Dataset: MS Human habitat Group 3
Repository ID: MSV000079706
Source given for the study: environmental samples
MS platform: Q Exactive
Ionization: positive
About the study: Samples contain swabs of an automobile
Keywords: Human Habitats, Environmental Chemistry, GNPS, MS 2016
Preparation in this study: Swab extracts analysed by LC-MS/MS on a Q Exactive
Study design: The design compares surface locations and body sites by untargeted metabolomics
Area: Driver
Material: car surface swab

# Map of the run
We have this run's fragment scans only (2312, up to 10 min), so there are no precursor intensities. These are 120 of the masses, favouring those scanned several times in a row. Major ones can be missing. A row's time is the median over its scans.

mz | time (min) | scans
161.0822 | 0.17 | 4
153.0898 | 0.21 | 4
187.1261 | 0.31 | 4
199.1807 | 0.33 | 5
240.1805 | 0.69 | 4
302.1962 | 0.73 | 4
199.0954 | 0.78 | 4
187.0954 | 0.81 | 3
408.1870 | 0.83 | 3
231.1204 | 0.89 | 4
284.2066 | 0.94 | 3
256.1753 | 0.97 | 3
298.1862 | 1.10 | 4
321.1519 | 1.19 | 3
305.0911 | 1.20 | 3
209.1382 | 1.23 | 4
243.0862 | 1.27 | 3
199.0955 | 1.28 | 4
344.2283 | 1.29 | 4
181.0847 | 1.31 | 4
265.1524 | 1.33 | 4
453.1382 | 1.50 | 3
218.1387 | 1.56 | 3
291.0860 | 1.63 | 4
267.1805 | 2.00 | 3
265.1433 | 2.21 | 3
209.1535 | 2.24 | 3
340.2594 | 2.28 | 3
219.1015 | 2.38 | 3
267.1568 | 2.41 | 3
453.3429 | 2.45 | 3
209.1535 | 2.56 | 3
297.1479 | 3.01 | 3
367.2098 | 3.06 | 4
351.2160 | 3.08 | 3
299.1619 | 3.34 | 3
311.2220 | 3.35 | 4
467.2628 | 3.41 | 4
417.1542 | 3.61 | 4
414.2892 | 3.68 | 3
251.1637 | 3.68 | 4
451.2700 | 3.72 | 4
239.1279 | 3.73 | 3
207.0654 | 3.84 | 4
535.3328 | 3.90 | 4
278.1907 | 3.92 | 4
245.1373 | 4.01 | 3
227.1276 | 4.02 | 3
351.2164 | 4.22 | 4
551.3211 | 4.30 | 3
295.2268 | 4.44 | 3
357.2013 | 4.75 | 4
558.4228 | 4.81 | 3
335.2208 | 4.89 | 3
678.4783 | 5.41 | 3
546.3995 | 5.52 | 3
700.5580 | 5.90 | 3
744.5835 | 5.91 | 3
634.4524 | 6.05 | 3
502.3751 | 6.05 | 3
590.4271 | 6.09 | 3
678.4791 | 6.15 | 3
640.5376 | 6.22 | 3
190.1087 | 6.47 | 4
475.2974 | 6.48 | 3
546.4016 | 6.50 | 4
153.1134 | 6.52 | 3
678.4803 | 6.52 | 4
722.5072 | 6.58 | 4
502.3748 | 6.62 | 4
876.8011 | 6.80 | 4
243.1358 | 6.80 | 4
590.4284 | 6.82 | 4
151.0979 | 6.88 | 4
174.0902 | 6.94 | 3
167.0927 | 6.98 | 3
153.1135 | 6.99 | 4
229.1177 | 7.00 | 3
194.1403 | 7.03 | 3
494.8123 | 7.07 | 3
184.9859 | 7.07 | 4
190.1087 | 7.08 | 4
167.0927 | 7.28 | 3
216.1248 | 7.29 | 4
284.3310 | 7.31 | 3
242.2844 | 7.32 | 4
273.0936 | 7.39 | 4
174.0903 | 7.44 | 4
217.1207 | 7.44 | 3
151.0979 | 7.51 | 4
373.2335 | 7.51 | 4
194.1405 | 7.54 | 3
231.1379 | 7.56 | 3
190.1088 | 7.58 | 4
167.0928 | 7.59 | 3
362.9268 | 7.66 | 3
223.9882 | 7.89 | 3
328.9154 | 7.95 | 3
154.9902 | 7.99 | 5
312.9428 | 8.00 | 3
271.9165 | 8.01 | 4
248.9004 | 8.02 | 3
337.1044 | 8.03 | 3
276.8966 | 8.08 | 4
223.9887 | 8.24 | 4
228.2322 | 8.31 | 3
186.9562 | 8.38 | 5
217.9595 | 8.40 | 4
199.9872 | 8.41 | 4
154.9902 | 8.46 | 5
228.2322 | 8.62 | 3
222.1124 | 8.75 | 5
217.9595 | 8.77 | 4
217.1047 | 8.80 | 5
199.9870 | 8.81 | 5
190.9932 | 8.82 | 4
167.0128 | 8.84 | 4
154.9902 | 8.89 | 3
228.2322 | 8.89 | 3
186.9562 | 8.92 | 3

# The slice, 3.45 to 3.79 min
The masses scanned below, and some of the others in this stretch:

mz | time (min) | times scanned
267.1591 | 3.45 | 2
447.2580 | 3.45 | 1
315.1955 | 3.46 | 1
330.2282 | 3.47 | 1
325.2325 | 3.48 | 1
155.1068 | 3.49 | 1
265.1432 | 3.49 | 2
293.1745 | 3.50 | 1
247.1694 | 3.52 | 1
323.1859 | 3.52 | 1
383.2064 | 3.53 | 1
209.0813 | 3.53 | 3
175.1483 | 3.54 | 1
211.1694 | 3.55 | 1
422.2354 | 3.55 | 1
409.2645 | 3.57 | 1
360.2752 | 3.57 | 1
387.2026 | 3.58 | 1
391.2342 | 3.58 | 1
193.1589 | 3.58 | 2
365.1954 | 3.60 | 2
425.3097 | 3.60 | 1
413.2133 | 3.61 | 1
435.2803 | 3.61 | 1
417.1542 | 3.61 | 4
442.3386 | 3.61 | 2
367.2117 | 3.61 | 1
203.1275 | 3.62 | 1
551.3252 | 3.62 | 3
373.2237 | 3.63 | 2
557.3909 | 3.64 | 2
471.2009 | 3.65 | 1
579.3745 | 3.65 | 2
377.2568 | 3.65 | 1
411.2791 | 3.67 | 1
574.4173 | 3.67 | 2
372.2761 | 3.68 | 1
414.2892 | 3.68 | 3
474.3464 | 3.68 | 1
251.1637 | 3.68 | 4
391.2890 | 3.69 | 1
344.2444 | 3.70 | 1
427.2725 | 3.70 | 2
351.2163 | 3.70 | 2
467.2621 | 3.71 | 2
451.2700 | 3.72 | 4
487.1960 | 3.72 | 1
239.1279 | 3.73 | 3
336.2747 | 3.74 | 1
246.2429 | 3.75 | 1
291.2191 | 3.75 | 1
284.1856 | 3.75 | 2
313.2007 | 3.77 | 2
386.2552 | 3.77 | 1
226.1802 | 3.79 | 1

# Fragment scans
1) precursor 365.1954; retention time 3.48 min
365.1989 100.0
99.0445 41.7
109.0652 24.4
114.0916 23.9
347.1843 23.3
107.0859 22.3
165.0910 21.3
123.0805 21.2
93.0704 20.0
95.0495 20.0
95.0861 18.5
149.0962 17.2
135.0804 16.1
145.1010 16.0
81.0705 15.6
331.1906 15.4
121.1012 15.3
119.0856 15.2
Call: Mass differences fit H2O to 347.1843. Low-mass fragments fit 149.0962 C10H13O+, 145.1010 C11H13+, 135.0804 C9H11O+, 123.0805 C8H11O+, 121.1012 C9H13+, 119.0856 C9H11+, 114.0916 C6H12NO+, 109.0652 C7H9O+, 107.0859 C8H11+, 99.0445 C5H7O2+, 95.0861 C7H11+, 95.0495 C6H7O+, 93.0704 C7H9+, 81.0705 C6H9+.

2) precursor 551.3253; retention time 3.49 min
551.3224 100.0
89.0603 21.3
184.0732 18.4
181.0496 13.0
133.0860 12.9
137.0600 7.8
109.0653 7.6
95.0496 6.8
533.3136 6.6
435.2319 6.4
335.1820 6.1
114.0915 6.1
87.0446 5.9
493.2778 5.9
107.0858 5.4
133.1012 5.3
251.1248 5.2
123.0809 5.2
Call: Mass differences fit H2O to 533.3136. Low-mass fragments fit 123.0809 C8H11O+, 114.0915 C6H12NO+, 109.0653 C7H9O+, 107.0858 C8H11+, 95.0496 C6H7O+, 89.0603 C4H9O2+, 87.0446 C4H7O2+.

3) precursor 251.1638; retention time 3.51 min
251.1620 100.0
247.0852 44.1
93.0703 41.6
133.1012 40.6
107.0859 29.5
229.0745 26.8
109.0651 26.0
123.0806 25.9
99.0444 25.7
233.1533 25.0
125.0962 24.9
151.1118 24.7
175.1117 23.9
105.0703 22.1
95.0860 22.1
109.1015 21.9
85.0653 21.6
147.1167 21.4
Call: Mass differences fit H2O to 233.1533. Low-mass fragments fit 151.1118 C10H15O+, 147.1167 C11H15+, 125.0962 C8H13O+, 123.0806 C8H11O+, 109.1015 C8H13+, 109.0651 C7H9O+, 107.0859 C8H11+, 105.0703 C8H9+, 99.0444 C5H7O2+, 95.0860 C7H11+, 93.0703 C7H9+, 85.0653 C5H9O+.

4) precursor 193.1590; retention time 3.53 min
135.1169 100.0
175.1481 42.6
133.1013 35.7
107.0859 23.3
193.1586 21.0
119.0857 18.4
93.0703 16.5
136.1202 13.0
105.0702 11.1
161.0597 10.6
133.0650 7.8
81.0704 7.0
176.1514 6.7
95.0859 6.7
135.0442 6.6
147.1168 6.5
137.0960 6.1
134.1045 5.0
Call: Likely formula C13H20O ([M+H]+, ion C13H21O+).
Ranked candidates for C13H20O [M+H]+: Ionone, CC(=O)C=CC1C(C)=CCCC1(C)C 0.05 | 1-(3-methyl-6-prop-1-en-2-ylcyclohex-2-en-1-yl)propan-2-one, C=C(C)C1CCC(C)=CC1CC(C)=O 0.05 | pseudoionone, CC(=O)C=CC=C(C)CCC=C(C)C 0.04 | something else 0.86
Assigned peaks: m/z 81.0704 C6H9+ | m/z 93.0703 C7H9+ | m/z 95.0859 C7H11+ | m/z 105.0702 C8H9+ | m/z 107.0859 C8H11+ | m/z 119.0857 C9H11+ | m/z 135.1169 C10H15+ | m/z 137.0960 C9H13O+ | m/z 147.1168 C11H15+ | m/z 175.1481 C13H19+ | m/z 193.1586 C13H21O+ precursor

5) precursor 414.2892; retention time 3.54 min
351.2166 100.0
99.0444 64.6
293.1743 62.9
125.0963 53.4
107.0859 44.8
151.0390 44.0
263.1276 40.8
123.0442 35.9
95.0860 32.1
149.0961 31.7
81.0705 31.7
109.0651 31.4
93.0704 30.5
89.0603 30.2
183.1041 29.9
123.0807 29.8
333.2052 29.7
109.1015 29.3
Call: Low-mass fragments fit 149.0961 C10H13O+, 125.0963 C8H13O+, 123.0807 C8H11O+, 123.0442 C7H7O2+, 109.1015 C8H13+, 109.0651 C7H9O+, 107.0859 C8H11+, 99.0444 C5H7O2+, 95.0860 C7H11+, 93.0704 C7H9+, 89.0603 C4H9O2+, 81.0705 C6H9+.

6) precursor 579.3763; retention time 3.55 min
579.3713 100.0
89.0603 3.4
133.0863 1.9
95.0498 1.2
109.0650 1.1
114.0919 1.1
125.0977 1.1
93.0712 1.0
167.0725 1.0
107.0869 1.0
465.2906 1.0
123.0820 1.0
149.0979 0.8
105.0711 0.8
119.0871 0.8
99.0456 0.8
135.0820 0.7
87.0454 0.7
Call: Low-mass fragments fit 114.0919 C6H12NO+, 109.0650 C7H9O+, 95.0498 C6H7O+, 89.0603 C4H9O2+.

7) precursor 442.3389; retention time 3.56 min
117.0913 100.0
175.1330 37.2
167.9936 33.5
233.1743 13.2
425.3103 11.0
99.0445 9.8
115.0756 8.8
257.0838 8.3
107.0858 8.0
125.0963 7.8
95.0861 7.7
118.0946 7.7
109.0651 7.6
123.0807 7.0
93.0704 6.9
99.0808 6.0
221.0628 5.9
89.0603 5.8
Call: Likely PPG (7), CC(O)COC(C)COC(C)COC(C)COC(C)COC(C)COC(C)CO or a close isomer (C21H44O8, [M+NH4]+). Likely class: Organooxygen compounds.
Ranked candidates for C21H44O8 [M+NH4]+: PPG (7), CC(O)COC(C)COC(C)COC(C)COC(C)COC(C)COC(C)CO 0.43 | OCCCOCCCOCCCOCCCOCCCOCCCOCCCO 0.10 | CC(O)COCC(C)OCC(C)OCC(C)OCC(C)OCC(C)OCC(C)O 0.07 | something else 0.40
Assigned peaks: m/z 89.0603 C4H9O2+ | m/z 93.0704 C7H9+ | m/z 95.0861 C7H11+ | m/z 99.0445 C5H7O2+ | m/z 99.0808 C6H11O+ | m/z 107.0858 C8H11+ | m/z 109.0651 C7H9O+ | m/z 115.0756 C6H11O2+ | m/z 117.0913 C6H13O2+ | m/z 123.0807 C8H11O+ | m/z 125.0963 C8H13O+ | m/z 175.1330 C9H19O3+ | m/z 233.1743 C12H25O4+ | m/z 425.3103 C21H45O8+

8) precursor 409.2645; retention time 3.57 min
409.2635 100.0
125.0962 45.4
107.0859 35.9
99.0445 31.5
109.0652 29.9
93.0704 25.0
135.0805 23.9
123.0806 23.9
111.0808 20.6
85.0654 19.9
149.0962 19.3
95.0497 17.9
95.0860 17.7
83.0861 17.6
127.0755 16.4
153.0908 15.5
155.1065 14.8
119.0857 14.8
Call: Low-mass fragments fit 149.0962 C10H13O+, 135.0805 C9H11O+, 127.0755 C7H11O2+, 125.0962 C8H13O+, 123.0806 C8H11O+, 119.0857 C9H11+, 111.0808 C7H11O+, 109.0652 C7H9O+, 107.0859 C8H11+, 99.0445 C5H7O2+, 95.0860 C7H11+, 95.0497 C6H7O+, 93.0704 C7H9+, 85.0654 C5H9O+, 83.0861 C6H11+.

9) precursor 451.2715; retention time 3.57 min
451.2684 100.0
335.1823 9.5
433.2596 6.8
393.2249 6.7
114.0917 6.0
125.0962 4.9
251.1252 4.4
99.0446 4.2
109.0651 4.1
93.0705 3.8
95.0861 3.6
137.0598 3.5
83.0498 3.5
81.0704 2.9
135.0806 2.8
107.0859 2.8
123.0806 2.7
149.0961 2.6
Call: Low-mass fragments fit 149.0961 C10H13O+, 135.0806 C9H11O+, 125.0962 C8H13O+, 123.0806 C8H11O+, 114.0917 C6H12NO+, 109.0651 C7H9O+, 107.0859 C8H11+, 99.0446 C5H7O2+, 95.0861 C7H11+, 93.0705 C7H9+, 83.0498 C5H7O+, 81.0704 C6H9+.

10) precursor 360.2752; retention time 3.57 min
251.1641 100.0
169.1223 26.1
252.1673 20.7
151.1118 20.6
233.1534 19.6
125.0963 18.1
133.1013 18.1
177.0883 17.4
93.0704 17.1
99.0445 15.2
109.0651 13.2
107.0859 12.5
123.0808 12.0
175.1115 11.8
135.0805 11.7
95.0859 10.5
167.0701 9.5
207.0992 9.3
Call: Tentative composition C19H38NO5+. The call may need more than this one scan.
Assigned peaks: m/z 93.0704 C7H9+ | m/z 95.0859 C7H11+ | m/z 99.0445 C5H7O2+ | m/z 107.0859 C8H11+ | m/z 109.0651 C7H9O+ | m/z 123.0808 C8H11O+ | m/z 125.0963 C8H13O+ | m/z 135.0805 C9H11O+ | m/z 151.1118 C10H15O+ | m/z 167.0701 C9H11O3+ | m/z 169.1223 C10H17O2+ | m/z 175.1115 C12H15O+

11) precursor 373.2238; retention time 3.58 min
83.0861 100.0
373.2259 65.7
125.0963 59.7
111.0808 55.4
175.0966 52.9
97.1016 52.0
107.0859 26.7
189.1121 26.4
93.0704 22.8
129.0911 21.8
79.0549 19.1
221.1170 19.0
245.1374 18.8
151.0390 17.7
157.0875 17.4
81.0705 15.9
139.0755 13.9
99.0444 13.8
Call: Low-mass fragments fit 129.0911 C7H13O2+, 125.0963 C8H13O+, 111.0808 C7H11O+, 107.0859 C8H11+, 99.0444 C5H7O2+, 97.1016 C7H13+, 93.0704 C7H9+, 83.0861 C6H11+, 81.0705 C6H9+, 79.0549 C6H7+. Tentative formulas, best first: C20H29N4O3+, score 0.11.

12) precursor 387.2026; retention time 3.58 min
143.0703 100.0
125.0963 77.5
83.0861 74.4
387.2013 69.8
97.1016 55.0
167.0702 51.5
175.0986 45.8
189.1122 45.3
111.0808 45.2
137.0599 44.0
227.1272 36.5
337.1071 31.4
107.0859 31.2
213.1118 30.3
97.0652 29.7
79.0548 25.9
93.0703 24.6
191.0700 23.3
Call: Tentative composition C19H31O8+. This scan alone may not settle the call.
Assigned peaks: m/z 79.0548 C6H7+ | m/z 83.0861 C6H11+ | m/z 93.0703 C7H9+ | m/z 97.0652 C6H9O+ | m/z 97.1016 C7H13+ | m/z 107.0859 C8H11+ | m/z 111.0808 C7H11O+ | m/z 125.0963 C8H13O+ | m/z 137.0599 C8H9O2+ | m/z 143.0703 C7H11O3+ | m/z 167.0702 C9H11O3+ | m/z 189.1122 C9H17O4+ | m/z 191.0700 C11H11O3+ | m/z 213.1118 C11H17O4+ | m/z 227.1272 C12H19O4+ | m/z 387.2013 C19H31O8+ precursor

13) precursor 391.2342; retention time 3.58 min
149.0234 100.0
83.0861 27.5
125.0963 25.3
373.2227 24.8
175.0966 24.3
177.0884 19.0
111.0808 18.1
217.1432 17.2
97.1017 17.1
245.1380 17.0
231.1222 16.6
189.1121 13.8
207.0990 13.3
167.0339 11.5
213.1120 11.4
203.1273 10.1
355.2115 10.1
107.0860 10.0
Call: Tentative composition C19H35O8+.
Assigned peaks: m/z 83.0861 C6H11+ | m/z 97.1017 C7H13+ | m/z 107.0860 C8H11+ | m/z 111.0808 C7H11O+ | m/z 125.0963 C8H13O+ | m/z 149.0234 C8H5O3+ | m/z 167.0339 C8H7O4+ | m/z 175.0966 C8H15O4+ | m/z 189.1121 C9H17O4+ | m/z 203.1273 C10H19O4+ | m/z 213.1120 C11H17O4+ | m/z 217.1432 C11H21O4+ | m/z 231.1222 C11H19O5+ | m/z 245.1380 C12H21O5+ | m/z 355.2115 C19H31O6+ | m/z 373.2227 C19H33O7+

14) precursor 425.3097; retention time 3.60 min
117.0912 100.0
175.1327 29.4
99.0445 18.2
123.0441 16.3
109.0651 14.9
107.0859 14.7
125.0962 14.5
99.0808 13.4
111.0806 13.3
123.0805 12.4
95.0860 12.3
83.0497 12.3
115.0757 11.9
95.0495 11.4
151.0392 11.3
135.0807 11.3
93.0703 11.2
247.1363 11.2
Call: Likely PPG (7), CC(O)COC(C)COC(C)COC(C)COC(C)COC(C)COC(C)CO or a close isomer (C21H44O8, [M+H]+). Likely class: Organooxygen compounds.
Ranked candidates for C21H44O8 [M+H]+: PPG (7), CC(O)COC(C)COC(C)COC(C)COC(C)COC(C)COC(C)CO 0.33 | OCCCOCCCOCCCOCCCOCCCOCCCOCCCO 0.05 | CC(O)COCC(C)OCC(C)OCC(C)OCC(C)OCC(C)OCC(C)O 0.04 | something else 0.58
Assigned peaks: m/z 83.0497 C5H7O+ | m/z 93.0703 C7H9+ | m/z 95.0495 C6H7O+ | m/z 95.0860 C7H11+ | m/z 99.0445 C5H7O2+ | m/z 99.0808 C6H11O+ | m/z 107.0859 C8H11+ | m/z 109.0651 C7H9O+ | m/z 111.0806 C7H11O+ | m/z 115.0757 C6H11O2+ | m/z 117.0912 C6H13O2+ | m/z 123.0441 C7H7O2+ | m/z 123.0805 C8H11O+ | m/z 125.0962 C8H13O+ | m/z 135.0807 C9H11O+ | m/z 151.0392 C8H7O3+ | m/z 175.1327 C9H19O3+

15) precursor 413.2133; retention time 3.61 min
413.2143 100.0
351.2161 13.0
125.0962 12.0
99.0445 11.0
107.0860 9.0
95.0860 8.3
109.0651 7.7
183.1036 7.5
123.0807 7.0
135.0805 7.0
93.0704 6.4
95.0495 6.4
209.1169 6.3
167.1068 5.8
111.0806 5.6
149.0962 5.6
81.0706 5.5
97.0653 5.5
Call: Tentative composition C19H34NaO8+. Another ion of the same compound would help confirm this.
Assigned peaks: m/z 81.0706 C6H9+ | m/z 93.0704 C7H9+ | m/z 95.0495 C6H7O+ | m/z 95.0860 C7H11+ | m/z 97.0653 C6H9O+ | m/z 99.0445 C5H7O2+ | m/z 107.0860 C8H11+ | m/z 109.0651 C7H9O+ | m/z 111.0806 C7H11O+ | m/z 123.0807 C8H11O+ | m/z 125.0962 C8H13O+ | m/z 135.0805 C9H11O+ | m/z 149.0962 C10H13O+ | m/z 167.1068 C10H15O2+ | m/z 209.1169 C12H17O3+ | m/z 351.2161 C18H32NaO5+ | m/z 413.2143 C19H34NaO8+ precursor

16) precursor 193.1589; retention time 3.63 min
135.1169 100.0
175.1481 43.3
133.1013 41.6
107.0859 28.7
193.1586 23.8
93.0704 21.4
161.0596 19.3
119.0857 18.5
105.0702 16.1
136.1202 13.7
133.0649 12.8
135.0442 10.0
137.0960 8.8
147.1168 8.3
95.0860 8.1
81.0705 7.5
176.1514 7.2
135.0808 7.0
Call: Likely formula C13H20O ([M+H]+, ion C13H21O+).
Ranked candidates for C13H20O [M+H]+: Ionone, CC(=O)C=CC1C(C)=CCCC1(C)C 0.10 | 1-(3-methyl-6-prop-1-en-2-ylcyclohex-2-en-1-yl)propan-2-one, C=C(C)C1CCC(C)=CC1CC(C)=O 0.05 | pseudoionone, CC(=O)C=CC=C(C)CCC=C(C)C 0.04 | something else 0.81
Assigned peaks: m/z 81.0705 C6H9+ | m/z 93.0704 C7H9+ | m/z 95.0860 C7H11+ | m/z 105.0702 C8H9+ | m/z 107.0859 C8H11+ | m/z 119.0857 C9H11+ | m/z 135.0808 C9H11O+ | m/z 135.1169 C10H15+ | m/z 137.0960 C9H13O+ | m/z 147.1168 C11H15+ | m/z 175.1481 C13H19+ | m/z 193.1586 C13H21O+ precursor

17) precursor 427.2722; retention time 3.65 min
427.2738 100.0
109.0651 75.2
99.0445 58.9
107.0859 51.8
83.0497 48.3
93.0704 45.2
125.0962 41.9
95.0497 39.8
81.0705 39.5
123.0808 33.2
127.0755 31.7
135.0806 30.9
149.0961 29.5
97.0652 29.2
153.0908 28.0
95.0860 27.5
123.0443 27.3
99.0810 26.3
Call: Low-mass fragments fit 149.0961 C10H13O+, 135.0806 C9H11O+, 127.0755 C7H11O2+, 125.0962 C8H13O+, 123.0808 C8H11O+, 123.0443 C7H7O2+, 109.0651 C7H9O+, 107.0859 C8H11+, 99.0810 C6H11O+, 99.0445 C5H7O2+, 97.0652 C6H9O+, 95.0860 C7H11+, 95.0497 C6H7O+, 93.0704 C7H9+, 83.0497 C5H7O+, 81.0705 C6H9+.

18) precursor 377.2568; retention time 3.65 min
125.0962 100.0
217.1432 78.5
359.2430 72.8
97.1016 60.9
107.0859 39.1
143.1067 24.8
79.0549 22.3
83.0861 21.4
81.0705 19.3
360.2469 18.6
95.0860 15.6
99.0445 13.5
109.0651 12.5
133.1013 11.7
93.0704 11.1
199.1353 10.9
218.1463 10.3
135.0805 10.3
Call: Low-mass fragments fit 143.1067 C8H15O2+, 135.0805 C9H11O+, 125.0962 C8H13O+, 109.0651 C7H9O+, 107.0859 C8H11+, 99.0445 C5H7O2+, 97.1016 C7H13+, 95.0860 C7H11+, 93.0704 C7H9+, 83.0861 C6H11+, 81.0705 C6H9+, 79.0549 C6H7+.

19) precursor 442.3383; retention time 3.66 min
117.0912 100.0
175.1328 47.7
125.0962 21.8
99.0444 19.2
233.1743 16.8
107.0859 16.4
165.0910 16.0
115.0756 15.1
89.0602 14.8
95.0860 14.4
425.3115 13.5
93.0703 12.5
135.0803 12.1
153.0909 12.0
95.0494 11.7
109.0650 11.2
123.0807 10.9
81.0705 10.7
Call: Likely PPG (7), CC(O)COC(C)COC(C)COC(C)COC(C)COC(C)COC(C)CO or a close isomer (C21H44O8, [M+NH4]+). Likely class: Organooxygen compounds.
Ranked candidates for C21H44O8 [M+NH4]+: PPG (7), CC(O)COC(C)COC(C)COC(C)COC(C)COC(C)COC(C)CO 0.43 | OCCCOCCCOCCCOCCCOCCCOCCCOCCCO 0.10 | CC(O)COCC(C)OCC(C)OCC(C)OCC(C)OCC(C)OCC(C)O 0.07 | something else 0.40
Assigned peaks: m/z 81.0705 C6H9+ | m/z 89.0602 C4H9O2+ | m/z 93.0703 C7H9+ | m/z 95.0494 C6H7O+ | m/z 95.0860 C7H11+ | m/z 99.0444 C5H7O2+ | m/z 107.0859 C8H11+ | m/z 109.0650 C7H9O+ | m/z 115.0756 C6H11O2+ | m/z 117.0912 C6H13O2+ | m/z 123.0807 C8H11O+ | m/z 125.0962 C8H13O+ | m/z 135.0803 C9H11O+ | m/z 153.0909 C9H13O2+ | m/z 165.0910 C10H13O2+ | m/z 175.1328 C9H19O3+ | m/z 233.1743 C12H25O4+ | m/z 425.3115 C21H45O8+

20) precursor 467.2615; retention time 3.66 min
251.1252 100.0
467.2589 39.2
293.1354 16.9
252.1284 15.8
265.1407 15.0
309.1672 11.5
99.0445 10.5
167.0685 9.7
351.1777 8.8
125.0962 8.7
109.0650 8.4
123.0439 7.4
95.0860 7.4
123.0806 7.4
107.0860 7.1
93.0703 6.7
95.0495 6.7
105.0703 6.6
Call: Low-mass fragments fit 125.0962 C8H13O+, 123.0806 C8H11O+, 109.0650 C7H9O+, 107.0860 C8H11+, 105.0703 C8H9+, 99.0445 C5H7O2+, 95.0860 C7H11+, 95.0495 C6H7O+, 93.0703 C7H9+. Tentative formulas, best first: C23H40NaO8+, score 0.17.

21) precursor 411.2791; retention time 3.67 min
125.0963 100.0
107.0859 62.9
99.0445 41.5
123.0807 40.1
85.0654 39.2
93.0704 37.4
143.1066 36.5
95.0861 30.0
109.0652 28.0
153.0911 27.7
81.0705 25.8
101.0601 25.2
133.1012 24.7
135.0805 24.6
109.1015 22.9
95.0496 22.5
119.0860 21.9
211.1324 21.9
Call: Low-mass fragments fit 143.1066 C8H15O2+, 135.0805 C9H11O+, 125.0963 C8H13O+, 123.0807 C8H11O+, 119.0860 C9H11+, 109.1015 C8H13+, 109.0652 C7H9O+, 107.0859 C8H11+, 101.0601 C5H9O2+, 99.0445 C5H7O2+, 95.0861 C7H11+, 95.0496 C6H7O+, 93.0704 C7H9+, 85.0654 C5H9O+, 81.0705 C6H9+.

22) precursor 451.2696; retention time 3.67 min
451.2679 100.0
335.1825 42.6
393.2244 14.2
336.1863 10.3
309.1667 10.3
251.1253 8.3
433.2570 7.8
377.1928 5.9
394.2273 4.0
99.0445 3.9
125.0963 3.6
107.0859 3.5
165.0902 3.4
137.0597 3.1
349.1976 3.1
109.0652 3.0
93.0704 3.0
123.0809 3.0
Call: Tentative composition C25H39O7+. This scan alone may not settle the call.

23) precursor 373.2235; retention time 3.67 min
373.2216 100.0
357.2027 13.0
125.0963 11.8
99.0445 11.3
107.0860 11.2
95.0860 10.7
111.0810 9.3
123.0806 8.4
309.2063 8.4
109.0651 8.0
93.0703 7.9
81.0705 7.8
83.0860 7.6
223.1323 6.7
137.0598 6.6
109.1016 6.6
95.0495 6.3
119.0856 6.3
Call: Tentative composition C19H33O7+. The call may need more than this one scan.
Assigned peaks: m/z 81.0705 C6H9+ | m/z 83.0860 C6H11+ | m/z 93.0703 C7H9+ | m/z 95.0495 C6H7O+ | m/z 95.0860 C7H11+ | m/z 99.0445 C5H7O2+ | m/z 107.0860 C8H11+ | m/z 109.0651 C7H9O+ | m/z 109.1016 C8H13+ | m/z 111.0810 C7H11O+ | m/z 119.0856 C9H11+ | m/z 123.0806 C8H11O+ | m/z 125.0963 C8H13O+ | m/z 137.0598 C8H9O2+ | m/z 223.1323 C13H19O3+ | m/z 309.2063 C18H29O4+ | m/z 373.2216 C19H33O7+ precursor

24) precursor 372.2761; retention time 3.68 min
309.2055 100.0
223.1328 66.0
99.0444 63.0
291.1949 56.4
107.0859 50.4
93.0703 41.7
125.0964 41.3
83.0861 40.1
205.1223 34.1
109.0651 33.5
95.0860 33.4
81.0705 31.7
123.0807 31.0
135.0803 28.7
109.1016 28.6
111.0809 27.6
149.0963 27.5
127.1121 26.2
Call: Tentative composition C20H38NO5+. This scan alone may not settle the call.
Assigned peaks: m/z 81.0705 C6H9+ | m/z 83.0861 C6H11+ | m/z 93.0703 C7H9+ | m/z 95.0860 C7H11+ | m/z 99.0444 C5H7O2+ | m/z 107.0859 C8H11+ | m/z 109.0651 C7H9O+ | m/z 109.1016 C8H13+ | m/z 111.0809 C7H11O+ | m/z 123.0807 C8H11O+ | m/z 125.0964 C8H13O+ | m/z 127.1121 C8H15O+ | m/z 135.0803 C9H11O+ | m/z 149.0963 C10H13O+ | m/z 291.1949 C18H27O3+ | m/z 309.2055 C18H29O4+

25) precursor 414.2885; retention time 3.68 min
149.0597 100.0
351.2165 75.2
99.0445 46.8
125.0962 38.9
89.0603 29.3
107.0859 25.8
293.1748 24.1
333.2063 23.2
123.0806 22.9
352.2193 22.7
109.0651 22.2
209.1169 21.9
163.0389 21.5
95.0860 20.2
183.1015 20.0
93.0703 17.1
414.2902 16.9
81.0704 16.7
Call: Low-mass fragments fit 125.0962 C8H13O+, 123.0806 C8H11O+, 109.0651 C7H9O+, 107.0859 C8H11+, 99.0445 C5H7O2+, 95.0860 C7H11+, 93.0703 C7H9+, 89.0603 C4H9O2+, 81.0704 C6H9+.

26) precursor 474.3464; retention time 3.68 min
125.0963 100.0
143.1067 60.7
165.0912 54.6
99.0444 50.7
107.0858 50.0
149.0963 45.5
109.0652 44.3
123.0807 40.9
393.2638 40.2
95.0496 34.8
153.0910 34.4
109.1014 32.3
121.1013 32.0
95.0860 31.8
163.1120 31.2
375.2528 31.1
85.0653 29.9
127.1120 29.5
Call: Low-mass fragments fit 163.1120 C11H15O+, 149.0963 C10H13O+, 143.1067 C8H15O2+, 127.1120 C8H15O+, 125.0963 C8H13O+, 123.0807 C8H11O+, 121.1013 C9H13+, 109.1014 C8H13+, 109.0652 C7H9O+, 107.0858 C8H11+, 99.0444 C5H7O2+, 95.0860 C7H11+, 95.0496 C6H7O+, 85.0653 C5H9O+.

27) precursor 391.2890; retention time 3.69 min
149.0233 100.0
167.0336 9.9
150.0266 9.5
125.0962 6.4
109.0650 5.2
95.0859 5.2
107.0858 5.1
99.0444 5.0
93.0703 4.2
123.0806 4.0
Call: Low-mass fragments fit 125.0962 C8H13O+, 109.0650 C7H9O+, 107.0858 C8H11+, 95.0859 C7H11+.

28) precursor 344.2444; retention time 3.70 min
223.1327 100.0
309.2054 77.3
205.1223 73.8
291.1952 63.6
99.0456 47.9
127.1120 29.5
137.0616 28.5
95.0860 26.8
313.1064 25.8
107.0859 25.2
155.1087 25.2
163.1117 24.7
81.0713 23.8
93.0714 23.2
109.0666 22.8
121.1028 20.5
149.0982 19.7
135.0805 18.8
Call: Tentative composition C18H34NO5+. This scan alone may not settle the call. Some main peaks are unassigned, so the spectrum may be mixed.

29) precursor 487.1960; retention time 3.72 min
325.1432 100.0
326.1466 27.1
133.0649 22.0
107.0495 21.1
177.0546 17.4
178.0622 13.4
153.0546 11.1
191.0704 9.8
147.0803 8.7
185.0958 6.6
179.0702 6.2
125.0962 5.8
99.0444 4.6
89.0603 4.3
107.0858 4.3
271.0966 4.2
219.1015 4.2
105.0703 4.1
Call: Mass differences fit C6H10O5 to 325.1432. Tentative formulas, best first: C26H31O9+, score 0.88. If C26H31O9+: assigned product ions: 325.1432 C20H21O4+, 271.0966 C16H15O4+, 219.1015 C13H15O3+, 191.0704 C11H11O3+, 185.0958 C13H13O+, 179.0702 C10H11O3+, 177.0546 C10H9O3+, 153.0546 C8H9O3+, 147.0803 C10H11O+, 133.0649 C9H9O+, 125.0962 C8H13O+, 107.0858 C8H11+, 107.0495 C7H7O+, 105.0703 C8H9+, 99.0444 C5H7O2+, 89.0603 C4H9O2+.

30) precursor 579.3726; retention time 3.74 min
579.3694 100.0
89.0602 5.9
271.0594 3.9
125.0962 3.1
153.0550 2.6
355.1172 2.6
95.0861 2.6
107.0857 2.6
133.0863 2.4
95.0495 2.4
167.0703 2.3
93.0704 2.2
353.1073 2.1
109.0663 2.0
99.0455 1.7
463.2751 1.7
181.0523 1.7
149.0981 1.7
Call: Tentative composition C27H56NaO11+. Another ion of the same compound would help confirm this.

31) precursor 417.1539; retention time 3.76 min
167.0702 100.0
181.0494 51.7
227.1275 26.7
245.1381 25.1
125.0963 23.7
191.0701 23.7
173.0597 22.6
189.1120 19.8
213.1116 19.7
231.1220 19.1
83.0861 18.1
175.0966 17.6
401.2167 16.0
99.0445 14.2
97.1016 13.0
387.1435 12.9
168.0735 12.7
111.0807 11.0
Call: Tentative composition C22H25O8+.
Assigned peaks: m/z 83.0861 C6H11+ | m/z 97.1016 C7H13+ | m/z 99.0445 C5H7O2+ | m/z 111.0807 C7H11O+ | m/z 125.0963 C8H13O+ | m/z 167.0702 C9H11O3+ | m/z 173.0597 C11H9O2+ | m/z 175.0966 C8H15O4+ | m/z 181.0494 C9H9O4+ | m/z 189.1120 C9H17O4+ | m/z 191.0701 C11H11O3+ | m/z 213.1116 C11H17O4+ | m/z 227.1275 C12H19O4+ | m/z 231.1220 C11H19O5+ | m/z 387.1435 C21H23O7+

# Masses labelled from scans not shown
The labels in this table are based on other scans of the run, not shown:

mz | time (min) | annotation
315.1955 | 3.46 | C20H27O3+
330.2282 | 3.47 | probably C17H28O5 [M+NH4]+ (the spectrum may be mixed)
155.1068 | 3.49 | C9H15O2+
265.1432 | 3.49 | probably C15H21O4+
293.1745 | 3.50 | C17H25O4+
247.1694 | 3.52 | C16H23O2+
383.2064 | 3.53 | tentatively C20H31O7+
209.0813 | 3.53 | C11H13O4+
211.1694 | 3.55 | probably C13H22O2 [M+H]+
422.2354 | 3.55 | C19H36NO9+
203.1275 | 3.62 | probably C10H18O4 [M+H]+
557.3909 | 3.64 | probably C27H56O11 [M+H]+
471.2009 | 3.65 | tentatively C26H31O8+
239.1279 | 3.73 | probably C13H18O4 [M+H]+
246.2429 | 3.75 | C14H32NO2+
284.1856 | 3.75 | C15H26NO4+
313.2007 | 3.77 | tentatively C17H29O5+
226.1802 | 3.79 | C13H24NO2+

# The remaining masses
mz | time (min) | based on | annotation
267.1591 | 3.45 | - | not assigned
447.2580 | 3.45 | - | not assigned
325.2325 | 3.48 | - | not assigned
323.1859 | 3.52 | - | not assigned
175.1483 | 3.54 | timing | probably [M+H-2H2O]+ of the molecule that gives 211.1694 (C13H22O2)
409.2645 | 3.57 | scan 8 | not assigned
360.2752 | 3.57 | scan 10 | tentatively C19H38NO5+
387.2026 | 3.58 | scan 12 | tentatively C19H31O8+
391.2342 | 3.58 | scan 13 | tentatively C19H35O8+
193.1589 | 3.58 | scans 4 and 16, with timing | probably [M+H-H2O]+ of the molecule that gives 211.1694 (C13H22O2)
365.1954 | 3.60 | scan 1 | not assigned
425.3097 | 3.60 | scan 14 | likely PPG (7) or an isomer, C21H44O8 [M+H]+, usually a lab contaminant
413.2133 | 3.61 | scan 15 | tentatively C19H34NaO8+
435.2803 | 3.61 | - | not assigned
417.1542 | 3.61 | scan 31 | tentatively C22H25O8+
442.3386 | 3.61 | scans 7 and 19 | likely PPG (7) or an isomer, C21H44O8 [M+NH4]+, usually a lab contaminant
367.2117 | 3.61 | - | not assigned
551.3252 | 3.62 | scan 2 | not assigned
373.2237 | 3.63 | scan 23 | tentatively C19H33O7+
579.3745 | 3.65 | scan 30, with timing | probably [M+Na]+ of the molecule that gives 557.3909 (C27H56O11)
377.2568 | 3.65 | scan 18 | not assigned
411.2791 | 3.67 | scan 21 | not assigned
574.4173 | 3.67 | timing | probably [M+NH4]+ of the molecule that gives 557.3909 (C27H56O11)
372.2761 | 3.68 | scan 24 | tentatively C20H38NO5+
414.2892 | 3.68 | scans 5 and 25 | not assigned
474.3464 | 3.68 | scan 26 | not assigned
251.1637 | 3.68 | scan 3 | not assigned
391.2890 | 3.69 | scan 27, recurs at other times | not assigned (perhaps background, or a peak's tail)
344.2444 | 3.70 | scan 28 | tentatively C18H34NO5+ (the spectrum may be mixed)
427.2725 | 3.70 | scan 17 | not assigned
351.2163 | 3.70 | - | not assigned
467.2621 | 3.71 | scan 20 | not assigned
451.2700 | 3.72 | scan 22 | tentatively C25H39O7+
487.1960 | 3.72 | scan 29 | not assigned
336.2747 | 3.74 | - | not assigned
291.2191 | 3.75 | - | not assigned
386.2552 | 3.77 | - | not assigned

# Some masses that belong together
- At 3.55 min, 3 masses probably come from one molecule, C13H22O2: 211.1694 [M+H]+, 193.1589 [M+H-H2O]+ and 175.1483 [M+H-2H2O]+.
- At 3.64 min, 3 masses probably come from one molecule, C27H56O11: 557.3909 [M+H]+, 579.3745 [M+Na]+ and 574.4173 [M+NH4]+.